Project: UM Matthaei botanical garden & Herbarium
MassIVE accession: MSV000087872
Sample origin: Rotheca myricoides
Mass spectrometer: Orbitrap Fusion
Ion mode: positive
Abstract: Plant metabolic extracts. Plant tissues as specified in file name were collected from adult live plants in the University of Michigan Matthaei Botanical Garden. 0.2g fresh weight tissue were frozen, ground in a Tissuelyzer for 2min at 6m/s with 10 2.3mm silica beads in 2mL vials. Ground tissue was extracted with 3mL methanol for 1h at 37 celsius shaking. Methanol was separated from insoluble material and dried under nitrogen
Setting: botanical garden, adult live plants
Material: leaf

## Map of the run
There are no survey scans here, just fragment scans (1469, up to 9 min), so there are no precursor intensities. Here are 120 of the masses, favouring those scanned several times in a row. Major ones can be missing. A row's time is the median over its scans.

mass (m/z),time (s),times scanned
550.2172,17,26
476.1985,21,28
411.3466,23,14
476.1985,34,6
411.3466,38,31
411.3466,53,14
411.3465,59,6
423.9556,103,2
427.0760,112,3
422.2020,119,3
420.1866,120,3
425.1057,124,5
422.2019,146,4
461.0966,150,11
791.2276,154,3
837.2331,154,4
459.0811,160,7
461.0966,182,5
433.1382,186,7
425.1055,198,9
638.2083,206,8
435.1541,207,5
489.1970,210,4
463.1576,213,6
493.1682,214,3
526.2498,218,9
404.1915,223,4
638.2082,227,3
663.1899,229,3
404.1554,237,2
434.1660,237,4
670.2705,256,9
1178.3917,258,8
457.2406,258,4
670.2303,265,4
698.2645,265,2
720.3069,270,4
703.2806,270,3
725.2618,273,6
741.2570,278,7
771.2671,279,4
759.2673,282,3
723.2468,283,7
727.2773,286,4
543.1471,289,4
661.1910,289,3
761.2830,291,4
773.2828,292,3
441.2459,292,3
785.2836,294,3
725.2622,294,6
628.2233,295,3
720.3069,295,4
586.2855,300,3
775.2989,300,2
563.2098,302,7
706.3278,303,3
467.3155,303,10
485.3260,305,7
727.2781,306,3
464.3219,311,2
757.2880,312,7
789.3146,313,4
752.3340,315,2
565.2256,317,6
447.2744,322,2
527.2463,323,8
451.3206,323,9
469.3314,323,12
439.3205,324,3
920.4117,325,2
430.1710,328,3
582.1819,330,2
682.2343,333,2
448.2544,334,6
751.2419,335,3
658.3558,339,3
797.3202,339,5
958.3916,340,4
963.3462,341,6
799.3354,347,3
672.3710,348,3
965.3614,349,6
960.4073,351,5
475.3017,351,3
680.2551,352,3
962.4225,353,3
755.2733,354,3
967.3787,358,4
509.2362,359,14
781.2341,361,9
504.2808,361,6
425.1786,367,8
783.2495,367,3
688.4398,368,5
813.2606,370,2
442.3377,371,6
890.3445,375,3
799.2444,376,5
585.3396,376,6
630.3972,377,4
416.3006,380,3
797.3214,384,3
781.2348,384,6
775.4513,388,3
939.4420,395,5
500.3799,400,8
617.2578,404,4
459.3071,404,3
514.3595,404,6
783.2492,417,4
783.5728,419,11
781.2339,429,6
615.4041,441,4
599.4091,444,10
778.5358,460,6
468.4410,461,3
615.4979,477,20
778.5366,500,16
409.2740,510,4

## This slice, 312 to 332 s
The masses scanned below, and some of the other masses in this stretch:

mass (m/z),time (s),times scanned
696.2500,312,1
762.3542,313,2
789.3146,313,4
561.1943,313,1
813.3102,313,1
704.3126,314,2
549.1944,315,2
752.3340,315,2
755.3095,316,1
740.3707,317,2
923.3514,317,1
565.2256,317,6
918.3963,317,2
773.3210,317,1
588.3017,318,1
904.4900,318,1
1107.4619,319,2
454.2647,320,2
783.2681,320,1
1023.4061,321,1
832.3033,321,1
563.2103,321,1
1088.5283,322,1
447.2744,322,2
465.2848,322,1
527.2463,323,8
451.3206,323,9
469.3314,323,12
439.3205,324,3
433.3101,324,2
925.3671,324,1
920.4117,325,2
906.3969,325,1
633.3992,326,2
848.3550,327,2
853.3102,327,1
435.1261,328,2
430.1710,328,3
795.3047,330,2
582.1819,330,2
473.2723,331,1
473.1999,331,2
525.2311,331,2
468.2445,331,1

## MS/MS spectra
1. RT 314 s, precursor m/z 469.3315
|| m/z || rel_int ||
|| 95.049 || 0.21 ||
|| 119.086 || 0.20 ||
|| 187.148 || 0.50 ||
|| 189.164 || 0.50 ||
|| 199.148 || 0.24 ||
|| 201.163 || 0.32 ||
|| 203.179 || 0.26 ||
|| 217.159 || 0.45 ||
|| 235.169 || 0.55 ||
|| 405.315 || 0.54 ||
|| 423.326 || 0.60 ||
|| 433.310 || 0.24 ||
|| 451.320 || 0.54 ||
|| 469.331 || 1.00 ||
Level 3: related to the [M+H]+ ion of Dysolenticin B, CC(C)=CC1C=C(C2CCC3(C)C4=CCC5C(C)(C)C(=O)CCC5(C)C4CCC23C)C(=O)O1, with +H2O (+18.0106 Da). Ion formula C30H45O4+. The formula is firmer than the structure.
Peak assignments:
- 469.331 precursor
- 451.320 C30H43O3+
- 433.310 C30H41O2+
- 423.326 C29H43O2+
- 405.315 C29H41O+
- 235.169 C15H23O2+
- 217.159 C15H21O+
- 203.179 C15H23+
- 201.163 C15H21+
- 199.148 C15H19+
- 189.164 C14H21+
- 187.148 C14H19+
- 119.086 C9H11+

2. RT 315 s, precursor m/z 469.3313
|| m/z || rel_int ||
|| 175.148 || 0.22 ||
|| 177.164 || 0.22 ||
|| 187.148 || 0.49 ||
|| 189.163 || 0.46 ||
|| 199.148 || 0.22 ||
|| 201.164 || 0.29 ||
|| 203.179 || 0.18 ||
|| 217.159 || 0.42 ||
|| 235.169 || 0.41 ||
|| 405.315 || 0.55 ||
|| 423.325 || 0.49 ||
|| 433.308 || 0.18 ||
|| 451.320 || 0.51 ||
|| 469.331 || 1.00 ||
Ion formula C30H45O4+; adduct and structure open. Likely class: Prenol lipids.
Peak assignments:
- 469.331 precursor
- 451.320 C30H43O3+
- 423.325 C29H43O2+
- 405.315 C29H41O+
- 235.169 C15H23O2+
- 217.159 C15H21O+
- 203.179 C15H23+
- 201.164 C15H21+
- 199.148 C15H19+
- 189.163 C14H21+
- 187.148 C14H19+
- 177.164 C13H21+
- 175.148 C13H19+

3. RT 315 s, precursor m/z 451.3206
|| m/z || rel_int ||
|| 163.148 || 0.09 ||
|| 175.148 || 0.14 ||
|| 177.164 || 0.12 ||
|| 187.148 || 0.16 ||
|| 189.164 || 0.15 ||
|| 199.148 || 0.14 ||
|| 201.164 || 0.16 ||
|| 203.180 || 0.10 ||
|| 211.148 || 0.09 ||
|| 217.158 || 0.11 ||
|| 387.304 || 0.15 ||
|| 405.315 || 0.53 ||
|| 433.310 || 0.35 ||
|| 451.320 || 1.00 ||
Dysolenticin B, C30H42O3, [M+H]+, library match (level 2). SMILES CC(C)=CC1C=C(C2CCC3(C)C4=CCC5C(C)(C)C(=O)CCC5(C)C4CCC23C)C(=O)O1. (Prenol lipids).
Peak assignments:
- 451.320 precursor
- 433.310 C30H41O2+
- 405.315 C29H41O+
- 387.304 C29H39+
- 217.158 C15H21O+
- 211.148 C16H19+
- 203.180 C15H23+
- 201.164 C15H21+
- 199.148 C15H19+
- 189.164 C14H21+
- 187.148 C14H19+
- 177.164 C13H21+
- 175.148 C13H19+
- 163.148 C12H19+

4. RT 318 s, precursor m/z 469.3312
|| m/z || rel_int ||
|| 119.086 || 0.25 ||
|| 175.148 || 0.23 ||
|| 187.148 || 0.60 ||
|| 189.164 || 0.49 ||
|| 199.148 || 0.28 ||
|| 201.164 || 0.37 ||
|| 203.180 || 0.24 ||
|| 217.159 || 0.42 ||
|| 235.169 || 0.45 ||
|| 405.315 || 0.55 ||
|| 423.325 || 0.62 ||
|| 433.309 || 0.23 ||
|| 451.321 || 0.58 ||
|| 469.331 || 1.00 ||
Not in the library, but it fragments like Dysolenticin B (CC(C)=CC1C=C(C2CCC3(C)C4=CCC5C(C)(C)C(=O)CCC5(C)C4CCC23C)C(=O)O1) offset by +18.0106 = +H2O. That gives C30H45O4+. The scaffold is a hypothesis.
Peak assignments:
- 469.331 precursor
- 451.321 C30H43O3+
- 433.309 C30H41O2+
- 423.325 C29H43O2+
- 405.315 C29H41O+
- 235.169 C15H23O2+
- 217.159 C15H21O+
- 203.180 C15H23+
- 201.164 C15H21+
- 199.148 C15H19+
- 189.164 C14H21+
- 187.148 C14H19+
- 175.148 C13H19+
- 119.086 C9H11+

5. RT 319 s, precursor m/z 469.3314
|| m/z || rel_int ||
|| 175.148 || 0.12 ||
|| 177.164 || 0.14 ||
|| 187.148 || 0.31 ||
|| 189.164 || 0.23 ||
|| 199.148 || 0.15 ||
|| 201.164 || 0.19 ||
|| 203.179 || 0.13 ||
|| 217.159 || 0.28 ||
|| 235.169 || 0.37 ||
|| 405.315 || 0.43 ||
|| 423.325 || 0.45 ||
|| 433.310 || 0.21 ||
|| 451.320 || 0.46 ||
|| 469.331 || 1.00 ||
Ion formula C30H45O4+; adduct and structure open. Likely class: Prenol lipids.
Peak assignments:
- 469.331 precursor
- 451.320 C30H43O3+
- 433.310 C30H41O2+
- 423.325 C29H43O2+
- 405.315 C29H41O+
- 235.169 C15H23O2+
- 217.159 C15H21O+
- 203.179 C15H23+
- 201.164 C15H21+
- 199.148 C15H19+
- 189.164 C14H21+
- 187.148 C14H19+
- 177.164 C13H21+
- 175.148 C13H19+

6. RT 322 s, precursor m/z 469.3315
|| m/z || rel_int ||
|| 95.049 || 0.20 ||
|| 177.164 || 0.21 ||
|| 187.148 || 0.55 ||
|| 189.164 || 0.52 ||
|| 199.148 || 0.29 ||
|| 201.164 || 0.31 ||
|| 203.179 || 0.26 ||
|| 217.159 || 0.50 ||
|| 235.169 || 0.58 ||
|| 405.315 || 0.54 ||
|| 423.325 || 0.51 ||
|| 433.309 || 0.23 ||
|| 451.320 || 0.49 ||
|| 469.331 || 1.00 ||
Ion formula C30H45O4+; adduct and structure open. Likely class: Prenol lipids.
Peak assignments:
- 469.331 precursor
- 451.320 C30H43O3+
- 433.309 C30H41O2+
- 423.325 C29H43O2+
- 405.315 C29H41O+
- 235.169 C15H23O2+
- 217.159 C15H21O+
- 203.179 C15H23+
- 201.164 C15H21+
- 199.148 C15H19+
- 189.164 C14H21+
- 187.148 C14H19+
- 177.164 C13H21+
- 95.049 C6H7O+

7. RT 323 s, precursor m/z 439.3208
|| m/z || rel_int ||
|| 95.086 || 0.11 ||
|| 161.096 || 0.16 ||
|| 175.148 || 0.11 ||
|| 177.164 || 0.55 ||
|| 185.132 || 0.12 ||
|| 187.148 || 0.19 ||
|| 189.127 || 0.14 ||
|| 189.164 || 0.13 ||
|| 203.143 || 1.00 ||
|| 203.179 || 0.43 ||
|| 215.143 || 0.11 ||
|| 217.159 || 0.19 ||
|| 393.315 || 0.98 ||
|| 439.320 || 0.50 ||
Ion formula C29H43O3+; adduct and structure open.
Peak assignments:
- 439.320 precursor
- 393.315 C28H41O+
- 217.159 C15H21O+
- 215.143 C15H19O+
- 203.179 C15H23+
- 203.143 C14H19O+
- 189.164 C14H21+
- 189.127 C13H17O+
- 187.148 C14H19+
- 185.132 C14H17+
- 177.164 C13H21+
- 175.148 C13H19+
- 161.096 C11H13O+
- 95.086 C7H11+

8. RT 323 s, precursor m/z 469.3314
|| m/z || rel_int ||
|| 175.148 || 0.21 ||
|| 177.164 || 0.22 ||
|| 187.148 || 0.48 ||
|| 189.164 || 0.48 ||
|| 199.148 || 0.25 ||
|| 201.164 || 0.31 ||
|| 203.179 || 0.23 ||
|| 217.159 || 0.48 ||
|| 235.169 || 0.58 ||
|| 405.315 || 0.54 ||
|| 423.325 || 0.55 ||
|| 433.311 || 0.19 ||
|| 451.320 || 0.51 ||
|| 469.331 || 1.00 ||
Ion formula C30H45O4+; adduct and structure open. Likely class: Prenol lipids.
Peak assignments:
- 469.331 precursor
- 451.320 C30H43O3+
- 433.311 C30H41O2+
- 423.325 C29H43O2+
- 405.315 C29H41O+
- 235.169 C15H23O2+
- 217.159 C15H21O+
- 203.179 C15H23+
- 201.164 C15H21+
- 199.148 C15H19+
- 189.164 C14H21+
- 187.148 C14H19+
- 177.164 C13H21+
- 175.148 C13H19+

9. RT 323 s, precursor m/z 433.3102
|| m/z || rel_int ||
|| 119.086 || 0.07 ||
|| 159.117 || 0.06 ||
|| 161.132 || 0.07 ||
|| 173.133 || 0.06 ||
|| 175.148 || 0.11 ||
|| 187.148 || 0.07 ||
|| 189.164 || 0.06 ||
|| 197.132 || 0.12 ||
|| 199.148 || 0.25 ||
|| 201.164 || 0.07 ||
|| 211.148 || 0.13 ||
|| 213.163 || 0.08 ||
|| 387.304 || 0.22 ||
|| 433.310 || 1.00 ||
Comes out with scan 3, and together they fit one molecule, C30H42O3, as [M+H]+ there and [M+H-H2O]+ here. So this ion is probably C30H41O2+.
Peak assignments:
- 433.310 precursor
- 387.304 C29H39+
- 213.163 C16H21+
- 211.148 C16H19+
- 201.164 C15H21+
- 199.148 C15H19+
- 197.132 C15H17+
- 189.164 C14H21+
- 187.148 C14H19+
- 175.148 C13H19+
- 173.133 C13H17+
- 161.132 C12H17+
- 159.117 C12H15+
- 119.086 C9H11+

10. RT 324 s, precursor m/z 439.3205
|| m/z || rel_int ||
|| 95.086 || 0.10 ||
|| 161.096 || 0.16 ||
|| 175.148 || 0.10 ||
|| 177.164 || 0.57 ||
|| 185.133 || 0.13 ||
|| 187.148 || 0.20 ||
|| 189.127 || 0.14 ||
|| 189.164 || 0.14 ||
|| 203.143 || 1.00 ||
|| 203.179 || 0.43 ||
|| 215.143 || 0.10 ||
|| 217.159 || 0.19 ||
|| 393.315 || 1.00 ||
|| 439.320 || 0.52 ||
Ion formula C29H43O3+; adduct and structure open.
Peak assignments:
- 439.320 precursor
- 393.315 C28H41O+
- 217.159 C15H21O+
- 215.143 C15H19O+
- 203.179 C15H23+
- 203.143 C14H19O+
- 189.164 C14H21+
- 189.127 C13H17O+
- 187.148 C14H19+
- 185.133 C14H17+
- 177.164 C13H21+
- 175.148 C13H19+
- 161.096 C11H13O+
- 95.086 C7H11+

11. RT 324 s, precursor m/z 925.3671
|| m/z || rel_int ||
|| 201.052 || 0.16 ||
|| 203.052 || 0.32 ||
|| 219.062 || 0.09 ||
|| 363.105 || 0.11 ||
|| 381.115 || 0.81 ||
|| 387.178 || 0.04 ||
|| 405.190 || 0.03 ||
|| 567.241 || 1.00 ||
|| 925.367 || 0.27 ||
Likely formula C42H62O21 ([M+Na]+, ion C42H62NaO21+). Another ion of the same compound would help confirm this.
Peak assignments:
- 925.367 precursor
- 567.241 C26H40NaO12+
- 381.115 C16H22NaO9+
- 363.105 C16H20NaO8+
- 219.062 C10H12NaO4+
- 203.052 C6H12NaO6+
- 201.052 C10H10NaO3+

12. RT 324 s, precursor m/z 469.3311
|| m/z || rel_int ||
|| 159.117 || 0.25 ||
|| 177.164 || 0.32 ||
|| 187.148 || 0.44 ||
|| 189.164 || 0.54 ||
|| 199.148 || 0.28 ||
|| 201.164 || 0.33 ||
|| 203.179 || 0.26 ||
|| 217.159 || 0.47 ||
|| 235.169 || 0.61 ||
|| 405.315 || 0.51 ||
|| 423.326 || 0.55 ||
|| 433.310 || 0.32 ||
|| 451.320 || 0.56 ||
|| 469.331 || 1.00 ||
Ion formula C30H45O4+; adduct and structure open. Likely class: Prenol lipids.
Peak assignments:
- 469.331 precursor
- 451.320 C30H43O3+
- 433.310 C30H41O2+
- 423.326 C29H43O2+
- 405.315 C29H41O+
- 235.169 C15H23O2+
- 217.159 C15H21O+
- 203.179 C15H23+
- 201.164 C15H21+
- 199.148 C15H19+
- 189.164 C14H21+
- 187.148 C14H19+
- 177.164 C13H21+
- 159.117 C12H15+

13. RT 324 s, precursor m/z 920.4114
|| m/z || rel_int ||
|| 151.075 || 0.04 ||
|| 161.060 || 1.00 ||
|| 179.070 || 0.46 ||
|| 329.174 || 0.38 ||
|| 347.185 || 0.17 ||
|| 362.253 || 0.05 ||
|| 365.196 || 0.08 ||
Appears at about the same time as scan 11, and the two masses fit one molecule, C42H62O21, as [M+Na]+ there and [M+NH4]+ here. That would make the ion C42H66NO21+.
Peak assignments:
- 365.196 C20H29O6+
- 362.253 C18H36NO6+
- 347.185 C20H27O5+
- 329.174 C20H25O4+
- 179.070 C10H11O3+
- 161.060 C10H9O2+

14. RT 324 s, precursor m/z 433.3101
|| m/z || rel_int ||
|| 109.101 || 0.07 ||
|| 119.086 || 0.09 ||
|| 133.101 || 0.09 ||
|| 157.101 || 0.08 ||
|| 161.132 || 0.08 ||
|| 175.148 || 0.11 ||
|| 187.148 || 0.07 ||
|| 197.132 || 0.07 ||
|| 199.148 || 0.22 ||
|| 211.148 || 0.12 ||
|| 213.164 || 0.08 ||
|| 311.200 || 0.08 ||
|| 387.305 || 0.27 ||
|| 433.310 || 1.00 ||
Appears at about the same time as scan 3, and together they fit one molecule, C30H42O3, as [M+H]+ there and [M+H-H2O]+ here. That would make the ion C30H41O2+.
Peak assignments:
- 433.310 precursor
- 387.305 C29H39+
- 311.200 C21H27O2+
- 213.164 C16H21+
- 211.148 C16H19+
- 199.148 C15H19+
- 197.132 C15H17+
- 187.148 C14H19+
- 175.148 C13H19+
- 161.132 C12H17+
- 157.101 C12H13+
- 133.101 C10H13+
- 119.086 C9H11+
- 109.101 C8H13+

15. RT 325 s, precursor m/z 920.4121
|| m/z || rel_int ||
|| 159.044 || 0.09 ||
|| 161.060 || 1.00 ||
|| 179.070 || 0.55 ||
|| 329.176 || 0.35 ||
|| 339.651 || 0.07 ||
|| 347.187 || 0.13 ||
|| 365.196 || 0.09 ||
Appears at about the same time as scan 11, and the two masses fit one molecule, C42H62O21, as [M+Na]+ there and [M+NH4]+ here. That would make the ion C42H66NO21+.
Peak assignments:
- 365.196 C20H29O6+
- 347.187 C20H27O5+
- 329.176 C20H25O4+
- 179.070 C10H11O3+
- 161.060 C10H9O2+
- 159.044 C10H7O2+

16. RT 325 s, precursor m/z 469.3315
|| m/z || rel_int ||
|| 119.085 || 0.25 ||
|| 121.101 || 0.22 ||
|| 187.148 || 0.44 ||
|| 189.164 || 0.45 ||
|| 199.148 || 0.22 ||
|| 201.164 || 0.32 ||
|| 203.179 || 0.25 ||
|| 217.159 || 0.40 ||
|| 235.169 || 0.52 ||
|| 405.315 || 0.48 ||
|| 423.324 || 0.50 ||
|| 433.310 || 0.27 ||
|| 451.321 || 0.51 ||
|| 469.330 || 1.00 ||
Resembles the [M+H]+ spectrum of Dysolenticin B (CC(C)=CC1C=C(C2CCC3(C)C4=CCC5C(C)(C)C(=O)CCC5(C)C4CCC23C)C(=O)O1, m/z 451.3207); the precursor differs by +H2O. That gives C30H45O4+. The link is tentative.
Peak assignments:
- 469.330 precursor
- 451.321 C30H43O3+
- 433.310 C30H41O2+
- 423.324 C29H43O2+
- 405.315 C29H41O+
- 235.169 C15H23O2+
- 217.159 C15H21O+
- 203.179 C15H23+
- 201.164 C15H21+
- 199.148 C15H19+
- 189.164 C14H21+
- 187.148 C14H19+
- 121.101 C9H13+
- 119.085 C9H11+

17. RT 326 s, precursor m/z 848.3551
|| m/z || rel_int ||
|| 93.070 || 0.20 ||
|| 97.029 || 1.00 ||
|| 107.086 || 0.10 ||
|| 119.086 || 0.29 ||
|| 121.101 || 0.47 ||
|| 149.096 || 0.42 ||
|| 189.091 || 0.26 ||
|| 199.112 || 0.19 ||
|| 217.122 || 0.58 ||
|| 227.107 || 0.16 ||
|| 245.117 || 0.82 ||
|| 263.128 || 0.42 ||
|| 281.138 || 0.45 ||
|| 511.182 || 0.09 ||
Likely formula C38H54O20 ([M+NH4]+, ion C38H58NO20+).
Peak assignments:
- 511.182 C24H31O12+
- 281.138 C15H21O5+
- 263.128 C15H19O4+
- 245.117 C15H17O3+
- 227.107 C15H15O2+
- 217.122 C14H17O2+
- 199.112 C14H15O+
- 189.091 C12H13O2+
- 149.096 C10H13O+
- 121.101 C9H13+
- 119.086 C9H11+
- 107.086 C8H11+
- 97.029 C5H5O2+
- 93.070 C7H9+

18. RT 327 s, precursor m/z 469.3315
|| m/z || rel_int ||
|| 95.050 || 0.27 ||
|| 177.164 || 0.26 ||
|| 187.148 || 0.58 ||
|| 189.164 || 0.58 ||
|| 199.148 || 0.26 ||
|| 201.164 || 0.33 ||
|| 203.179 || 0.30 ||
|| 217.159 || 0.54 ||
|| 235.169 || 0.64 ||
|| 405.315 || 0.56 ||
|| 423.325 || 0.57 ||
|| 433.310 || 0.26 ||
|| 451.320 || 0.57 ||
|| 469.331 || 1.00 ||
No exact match. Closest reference: Dysolenticin B, CC(C)=CC1C=C(C2CCC3(C)C4=CCC5C(C)(C)C(=O)CCC5(C)C4CCC23C)C(=O)O1 ([M+H]+ 451.3207), shifted by +18.0106 (+H2O). Ion formula C30H45O4+. The formula is firmer than the structure.
Peak assignments:
- 469.331 precursor
- 451.320 C30H43O3+
- 433.310 C30H41O2+
- 423.325 C29H43O2+
- 405.315 C29H41O+
- 235.169 C15H23O2+
- 217.159 C15H21O+
- 203.179 C15H23+
- 201.164 C15H21+
- 199.148 C15H19+
- 189.164 C14H21+
- 187.148 C14H19+
- 177.164 C13H21+

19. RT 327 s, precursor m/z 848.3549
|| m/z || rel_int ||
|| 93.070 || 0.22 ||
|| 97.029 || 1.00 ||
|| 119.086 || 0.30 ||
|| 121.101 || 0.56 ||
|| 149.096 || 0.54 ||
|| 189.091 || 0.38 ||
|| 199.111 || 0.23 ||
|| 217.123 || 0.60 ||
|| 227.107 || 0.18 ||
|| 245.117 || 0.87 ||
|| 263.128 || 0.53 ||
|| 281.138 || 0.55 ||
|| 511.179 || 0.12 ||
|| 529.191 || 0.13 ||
Likely formula C38H54O20 ([M+NH4]+, ion C38H58NO20+).
Peak assignments:
- 529.191 C24H33O13+
- 511.179 C24H31O12+
- 281.138 C15H21O5+
- 263.128 C15H19O4+
- 245.117 C15H17O3+
- 227.107 C15H15O2+
- 217.123 C14H17O2+
- 199.111 C14H15O+
- 189.091 C12H13O2+
- 149.096 C10H13O+
- 121.101 C9H13+
- 119.086 C9H11+
- 97.029 C5H5O2+
- 93.070 C7H9+

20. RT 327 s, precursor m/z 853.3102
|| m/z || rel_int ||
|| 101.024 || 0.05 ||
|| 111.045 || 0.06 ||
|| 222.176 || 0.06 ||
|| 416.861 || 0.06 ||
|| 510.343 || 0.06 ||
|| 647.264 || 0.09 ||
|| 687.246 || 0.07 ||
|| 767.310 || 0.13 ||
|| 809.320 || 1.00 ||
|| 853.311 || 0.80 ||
Elutes with scan 17, and together they fit one molecule, C38H54O20, as [M+NH4]+ there and [M+Na]+ here. That would make the ion C38H54NaO20+.
Peak assignments:
- 853.311 precursor
- 809.320 C37H54NaO18+
- 767.310 C35H52NaO17+
- 687.246 C29H44NaO17+
- 111.045 C6H7O2+
- 101.024 C4H5O3+

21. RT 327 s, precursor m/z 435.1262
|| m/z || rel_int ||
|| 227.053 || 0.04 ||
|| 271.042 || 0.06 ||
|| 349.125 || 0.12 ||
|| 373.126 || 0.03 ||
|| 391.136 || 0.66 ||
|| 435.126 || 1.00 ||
Likely formula C19H24O10 ([M+Na]+, ion C19H24NaO10+).
Ranked candidates for C19H24O10 [M+Na]+:
- C=CCc1ccc(OC2OC(COC(=O)CC(=O)O)C(O)C(O)C2O)c(OC)c1 0.45
- none of these 0.55
Peak assignments:
- 435.126 precursor
- 391.136 C18H24NaO8+
- 373.126 C18H22NaO7+
- 349.125 C16H22NaO7+
- 271.042 C9H12NaO8+
- 227.053 C8H12NaO6+

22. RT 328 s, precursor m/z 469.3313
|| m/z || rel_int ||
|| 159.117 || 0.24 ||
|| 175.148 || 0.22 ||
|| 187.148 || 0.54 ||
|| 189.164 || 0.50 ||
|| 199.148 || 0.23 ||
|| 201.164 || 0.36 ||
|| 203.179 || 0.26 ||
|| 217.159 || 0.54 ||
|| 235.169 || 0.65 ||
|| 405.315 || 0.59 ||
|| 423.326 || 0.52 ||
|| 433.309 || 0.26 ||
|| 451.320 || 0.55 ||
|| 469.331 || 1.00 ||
Ion formula C30H45O4+; adduct and structure open. Likely class: Prenol lipids.
Peak assignments:
- 469.331 precursor
- 451.320 C30H43O3+
- 433.309 C30H41O2+
- 423.326 C29H43O2+
- 405.315 C29H41O+
- 235.169 C15H23O2+
- 217.159 C15H21O+
- 203.179 C15H23+
- 201.164 C15H21+
- 199.148 C15H19+
- 189.164 C14H21+
- 187.148 C14H19+
- 175.148 C13H19+
- 159.117 C12H15+

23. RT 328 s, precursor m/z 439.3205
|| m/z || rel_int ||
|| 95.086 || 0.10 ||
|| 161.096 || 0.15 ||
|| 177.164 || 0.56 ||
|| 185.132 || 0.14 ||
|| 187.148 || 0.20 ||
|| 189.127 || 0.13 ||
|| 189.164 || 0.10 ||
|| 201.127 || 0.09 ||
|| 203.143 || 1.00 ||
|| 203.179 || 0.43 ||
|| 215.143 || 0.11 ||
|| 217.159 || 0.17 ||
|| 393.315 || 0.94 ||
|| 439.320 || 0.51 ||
Ion formula C29H43O3+; adduct and structure open.
Peak assignments:
- 439.320 precursor
- 393.315 C28H41O+
- 217.159 C15H21O+
- 215.143 C15H19O+
- 203.179 C15H23+
- 203.143 C14H19O+
- 201.127 C14H17O+
- 189.164 C14H21+
- 189.127 C13H17O+
- 187.148 C14H19+
- 185.132 C14H17+
- 177.164 C13H21+
- 161.096 C11H13O+
- 95.086 C7H11+

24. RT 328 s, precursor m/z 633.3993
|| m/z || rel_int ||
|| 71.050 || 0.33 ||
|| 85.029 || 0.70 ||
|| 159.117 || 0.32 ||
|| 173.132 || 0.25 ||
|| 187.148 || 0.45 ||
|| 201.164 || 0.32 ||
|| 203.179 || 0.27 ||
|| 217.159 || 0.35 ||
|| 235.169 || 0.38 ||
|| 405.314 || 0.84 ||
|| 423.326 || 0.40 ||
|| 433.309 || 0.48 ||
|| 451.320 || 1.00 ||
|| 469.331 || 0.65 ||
Likely formula C36H56O9 ([M+H]+, ion C36H57O9+).
Peak assignments:
- 469.331 C30H45O4+
- 451.320 C30H43O3+
- 423.326 C29H43O2+
- 405.314 C29H41O+
- 235.169 C15H23O2+
- 217.159 C15H21O+
- 203.179 C15H23+
- 201.164 C15H21+
- 187.148 C14H19+
- 173.132 C13H17+
- 159.117 C12H15+
- 85.029 C4H5O2+
- 71.050 C4H7O+

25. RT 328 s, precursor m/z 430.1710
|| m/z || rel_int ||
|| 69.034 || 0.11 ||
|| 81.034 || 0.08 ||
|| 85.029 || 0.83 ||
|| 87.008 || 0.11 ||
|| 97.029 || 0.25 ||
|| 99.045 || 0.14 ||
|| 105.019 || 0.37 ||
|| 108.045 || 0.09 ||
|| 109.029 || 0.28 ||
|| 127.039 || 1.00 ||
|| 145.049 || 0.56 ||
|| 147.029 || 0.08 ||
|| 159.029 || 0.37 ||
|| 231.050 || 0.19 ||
Appears at about the same time as scan 21, and the two masses fit one molecule, C19H24O10, as [M+Na]+ there and [M+NH4]+ here. [M+NH4]+ of C19H24O10; a weak lead is C=CCc1ccc(OC2OC(COC(=O)CC(=O)O)C(O)C(O)C2O)c(OC)c1 or something close to it.
Ranked candidates for C19H24O10 [M+NH4]+:
- C=CCc1ccc(OC2OC(COC(=O)CC(=O)O)C(O)C(O)C2O)c(OC)c1 0.26
- none of these 0.74
Peak assignments:
- 231.050 C9H11O7+
- 159.029 C6H7O5+
- 147.029 C5H7O5+
- 145.049 C6H9O4+
- 127.039 C6H7O3+
- 109.029 C6H5O2+
- 105.019 C3H5O4+
- 99.045 C5H7O2+
- 97.029 C5H5O2+
- 87.008 C3H3O3+
- 85.029 C4H5O2+
- 81.034 C5H5O+
- 69.034 C4H5O+

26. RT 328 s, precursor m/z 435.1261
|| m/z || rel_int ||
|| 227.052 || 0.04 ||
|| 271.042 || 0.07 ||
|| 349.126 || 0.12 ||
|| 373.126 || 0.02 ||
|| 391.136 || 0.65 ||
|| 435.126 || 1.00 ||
Elutes with scan 25, and the two masses fit one molecule, C19H24O10, as [M+NH4]+ there and [M+Na]+ here. That would make the ion C19H24NaO10+.
Ranked candidates for C19H24O10 [M+Na]+:
- C=CCc1ccc(OC2OC(COC(=O)CC(=O)O)C(O)C(O)C2O)c(OC)c1 0.45
- none of these 0.55
Peak assignments:
- 435.126 precursor
- 391.136 C18H24NaO8+
- 349.126 C16H22NaO7+
- 271.042 C9H12NaO8+
- 227.052 C8H12NaO6+

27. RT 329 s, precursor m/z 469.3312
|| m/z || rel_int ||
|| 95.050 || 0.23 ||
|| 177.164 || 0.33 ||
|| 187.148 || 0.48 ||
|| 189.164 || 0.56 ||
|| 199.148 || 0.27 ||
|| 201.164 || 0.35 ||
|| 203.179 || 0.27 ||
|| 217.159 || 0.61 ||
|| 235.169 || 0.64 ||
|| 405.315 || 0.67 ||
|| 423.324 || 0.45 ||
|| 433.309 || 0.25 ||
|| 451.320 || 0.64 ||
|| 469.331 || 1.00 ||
Ion formula C30H45O4+; adduct and structure open. Likely class: Prenol lipids.
Peak assignments:
- 469.331 precursor
- 451.320 C30H43O3+
- 433.309 C30H41O2+
- 423.324 C29H43O2+
- 405.315 C29H41O+
- 235.169 C15H23O2+
- 217.159 C15H21O+
- 203.179 C15H23+
- 201.164 C15H21+
- 199.148 C15H19+
- 189.164 C14H21+
- 187.148 C14H19+
- 177.164 C13H21+
- 95.050 C6H7O+

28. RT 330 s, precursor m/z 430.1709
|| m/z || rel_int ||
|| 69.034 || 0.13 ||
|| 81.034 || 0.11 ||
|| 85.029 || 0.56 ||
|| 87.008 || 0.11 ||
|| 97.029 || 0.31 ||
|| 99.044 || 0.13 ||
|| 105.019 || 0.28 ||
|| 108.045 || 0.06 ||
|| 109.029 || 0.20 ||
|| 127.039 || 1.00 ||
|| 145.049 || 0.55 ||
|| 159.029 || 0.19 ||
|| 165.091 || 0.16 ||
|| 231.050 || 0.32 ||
Elutes with scan 21, and together they fit one molecule, C19H24O10, as [M+Na]+ there and [M+NH4]+ here. [M+NH4]+ of C19H24O10; a weak lead is C=CCc1ccc(OC2OC(COC(=O)CC(=O)O)C(O)C(O)C2O)c(OC)c1 or something close to it.
Ranked candidates for C19H24O10 [M+NH4]+:
- C=CCc1ccc(OC2OC(COC(=O)CC(=O)O)C(O)C(O)C2O)c(OC)c1 0.26
- none of these 0.74
Peak assignments:
- 231.050 C9H11O7+
- 165.091 C10H13O2+
- 159.029 C6H7O5+
- 145.049 C6H9O4+
- 127.039 C6H7O3+
- 109.029 C6H5O2+
- 105.019 C3H5O4+
- 99.044 C5H7O2+
- 97.029 C5H5O2+
- 87.008 C3H3O3+
- 85.029 C4H5O2+
- 81.034 C5H5O+
- 69.034 C4H5O+

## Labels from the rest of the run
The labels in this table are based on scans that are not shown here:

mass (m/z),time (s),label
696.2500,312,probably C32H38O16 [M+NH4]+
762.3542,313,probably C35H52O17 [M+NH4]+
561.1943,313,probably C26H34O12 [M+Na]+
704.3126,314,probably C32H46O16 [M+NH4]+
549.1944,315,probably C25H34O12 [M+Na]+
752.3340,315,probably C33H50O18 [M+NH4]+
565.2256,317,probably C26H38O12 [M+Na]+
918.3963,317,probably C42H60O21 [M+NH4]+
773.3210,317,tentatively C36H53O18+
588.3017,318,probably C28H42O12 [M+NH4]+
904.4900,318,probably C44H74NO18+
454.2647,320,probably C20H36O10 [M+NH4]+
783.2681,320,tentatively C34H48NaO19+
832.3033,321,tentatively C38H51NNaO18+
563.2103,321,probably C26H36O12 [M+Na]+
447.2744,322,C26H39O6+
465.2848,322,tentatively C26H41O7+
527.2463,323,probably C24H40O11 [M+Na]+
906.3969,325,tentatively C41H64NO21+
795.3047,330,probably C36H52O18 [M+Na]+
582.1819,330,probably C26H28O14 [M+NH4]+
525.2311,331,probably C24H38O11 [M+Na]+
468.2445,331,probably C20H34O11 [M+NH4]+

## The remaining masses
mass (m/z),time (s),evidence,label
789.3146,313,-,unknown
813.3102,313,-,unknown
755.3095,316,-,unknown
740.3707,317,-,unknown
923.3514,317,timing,probably [M+Na]+ of the molecule that gives 918.3963 (C42H60O21)
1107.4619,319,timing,probably [2M+Na]+ of the molecule that gives 565.2256 (C26H38O12)
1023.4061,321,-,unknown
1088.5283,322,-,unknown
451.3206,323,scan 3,"putatively Dysolenticin B, C30H42O3 [M+H]+"
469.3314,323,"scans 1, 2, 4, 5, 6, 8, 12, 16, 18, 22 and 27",C30H45O4+
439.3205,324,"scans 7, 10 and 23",C29H43O3+
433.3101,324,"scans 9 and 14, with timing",probably [M+H-H2O]+ of the molecule that gives 451.3206 (putatively Dysolenticin B)
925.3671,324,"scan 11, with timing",probably [M+Na]+ of the molecule that gives 920.4117 (C42H62O21)
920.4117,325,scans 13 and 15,probably C42H62O21 [M+NH4]+
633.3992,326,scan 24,probably C36H56O9 [M+H]+
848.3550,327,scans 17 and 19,probably C38H54O20 [M+NH4]+
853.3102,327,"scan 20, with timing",probably [M+Na]+ of the molecule that gives 848.3550 (C38H54O20)
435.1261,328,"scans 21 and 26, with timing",probably [M+Na]+ of the molecule that gives 430.1710 (C19H24O10)
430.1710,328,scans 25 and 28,"tentatively C=CCc1ccc(OC2OC(COC(=O)CC(=O)O)C(O)C(O)C2O)c(OC)c1 or an isomer, C19H24O10 [M+NH4]+"
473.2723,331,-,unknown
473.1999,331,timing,probably [M+Na]+ of the molecule that gives 468.2445 (C20H34O11)

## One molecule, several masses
- At 317 s, 2 masses probably come from one molecule, C26H38O12: 565.2256 [M+Na]+ and 1107.4619 [2M+Na]+.
- At 317 s, 2 masses probably come from one molecule, C42H60O21: 918.3963 [M+NH4]+ and 923.3514 [M+Na]+.
- At 323 s, 2 masses probably come from one molecule, putatively Dysolenticin B (C30H42O3): 451.3206 [M+H]+ and 433.3101 [M+H-H2O]+.
- At 325 s, 2 masses probably come from one molecule, C42H62O21: 920.4117 [M+NH4]+ and 925.3671 [M+Na]+.
- At 327 s, 2 masses probably come from one molecule, C38H54O20: 848.3550 [M+NH4]+ and 853.3102 [M+Na]+.
- At 328 s, 2 masses probably come from one molecule, tentatively C=CCc1ccc(OC2OC(COC(=O)CC(=O)O)C(O)C(O)C2O)c(OC)c1 or an isomer (C19H24O10): 430.1710 [M+NH4]+ and 435.1261 [M+Na]+.
- At 331 s, 2 masses probably come from one molecule, C20H34O11: 468.2445 [M+NH4]+ and 473.1999 [M+Na]+.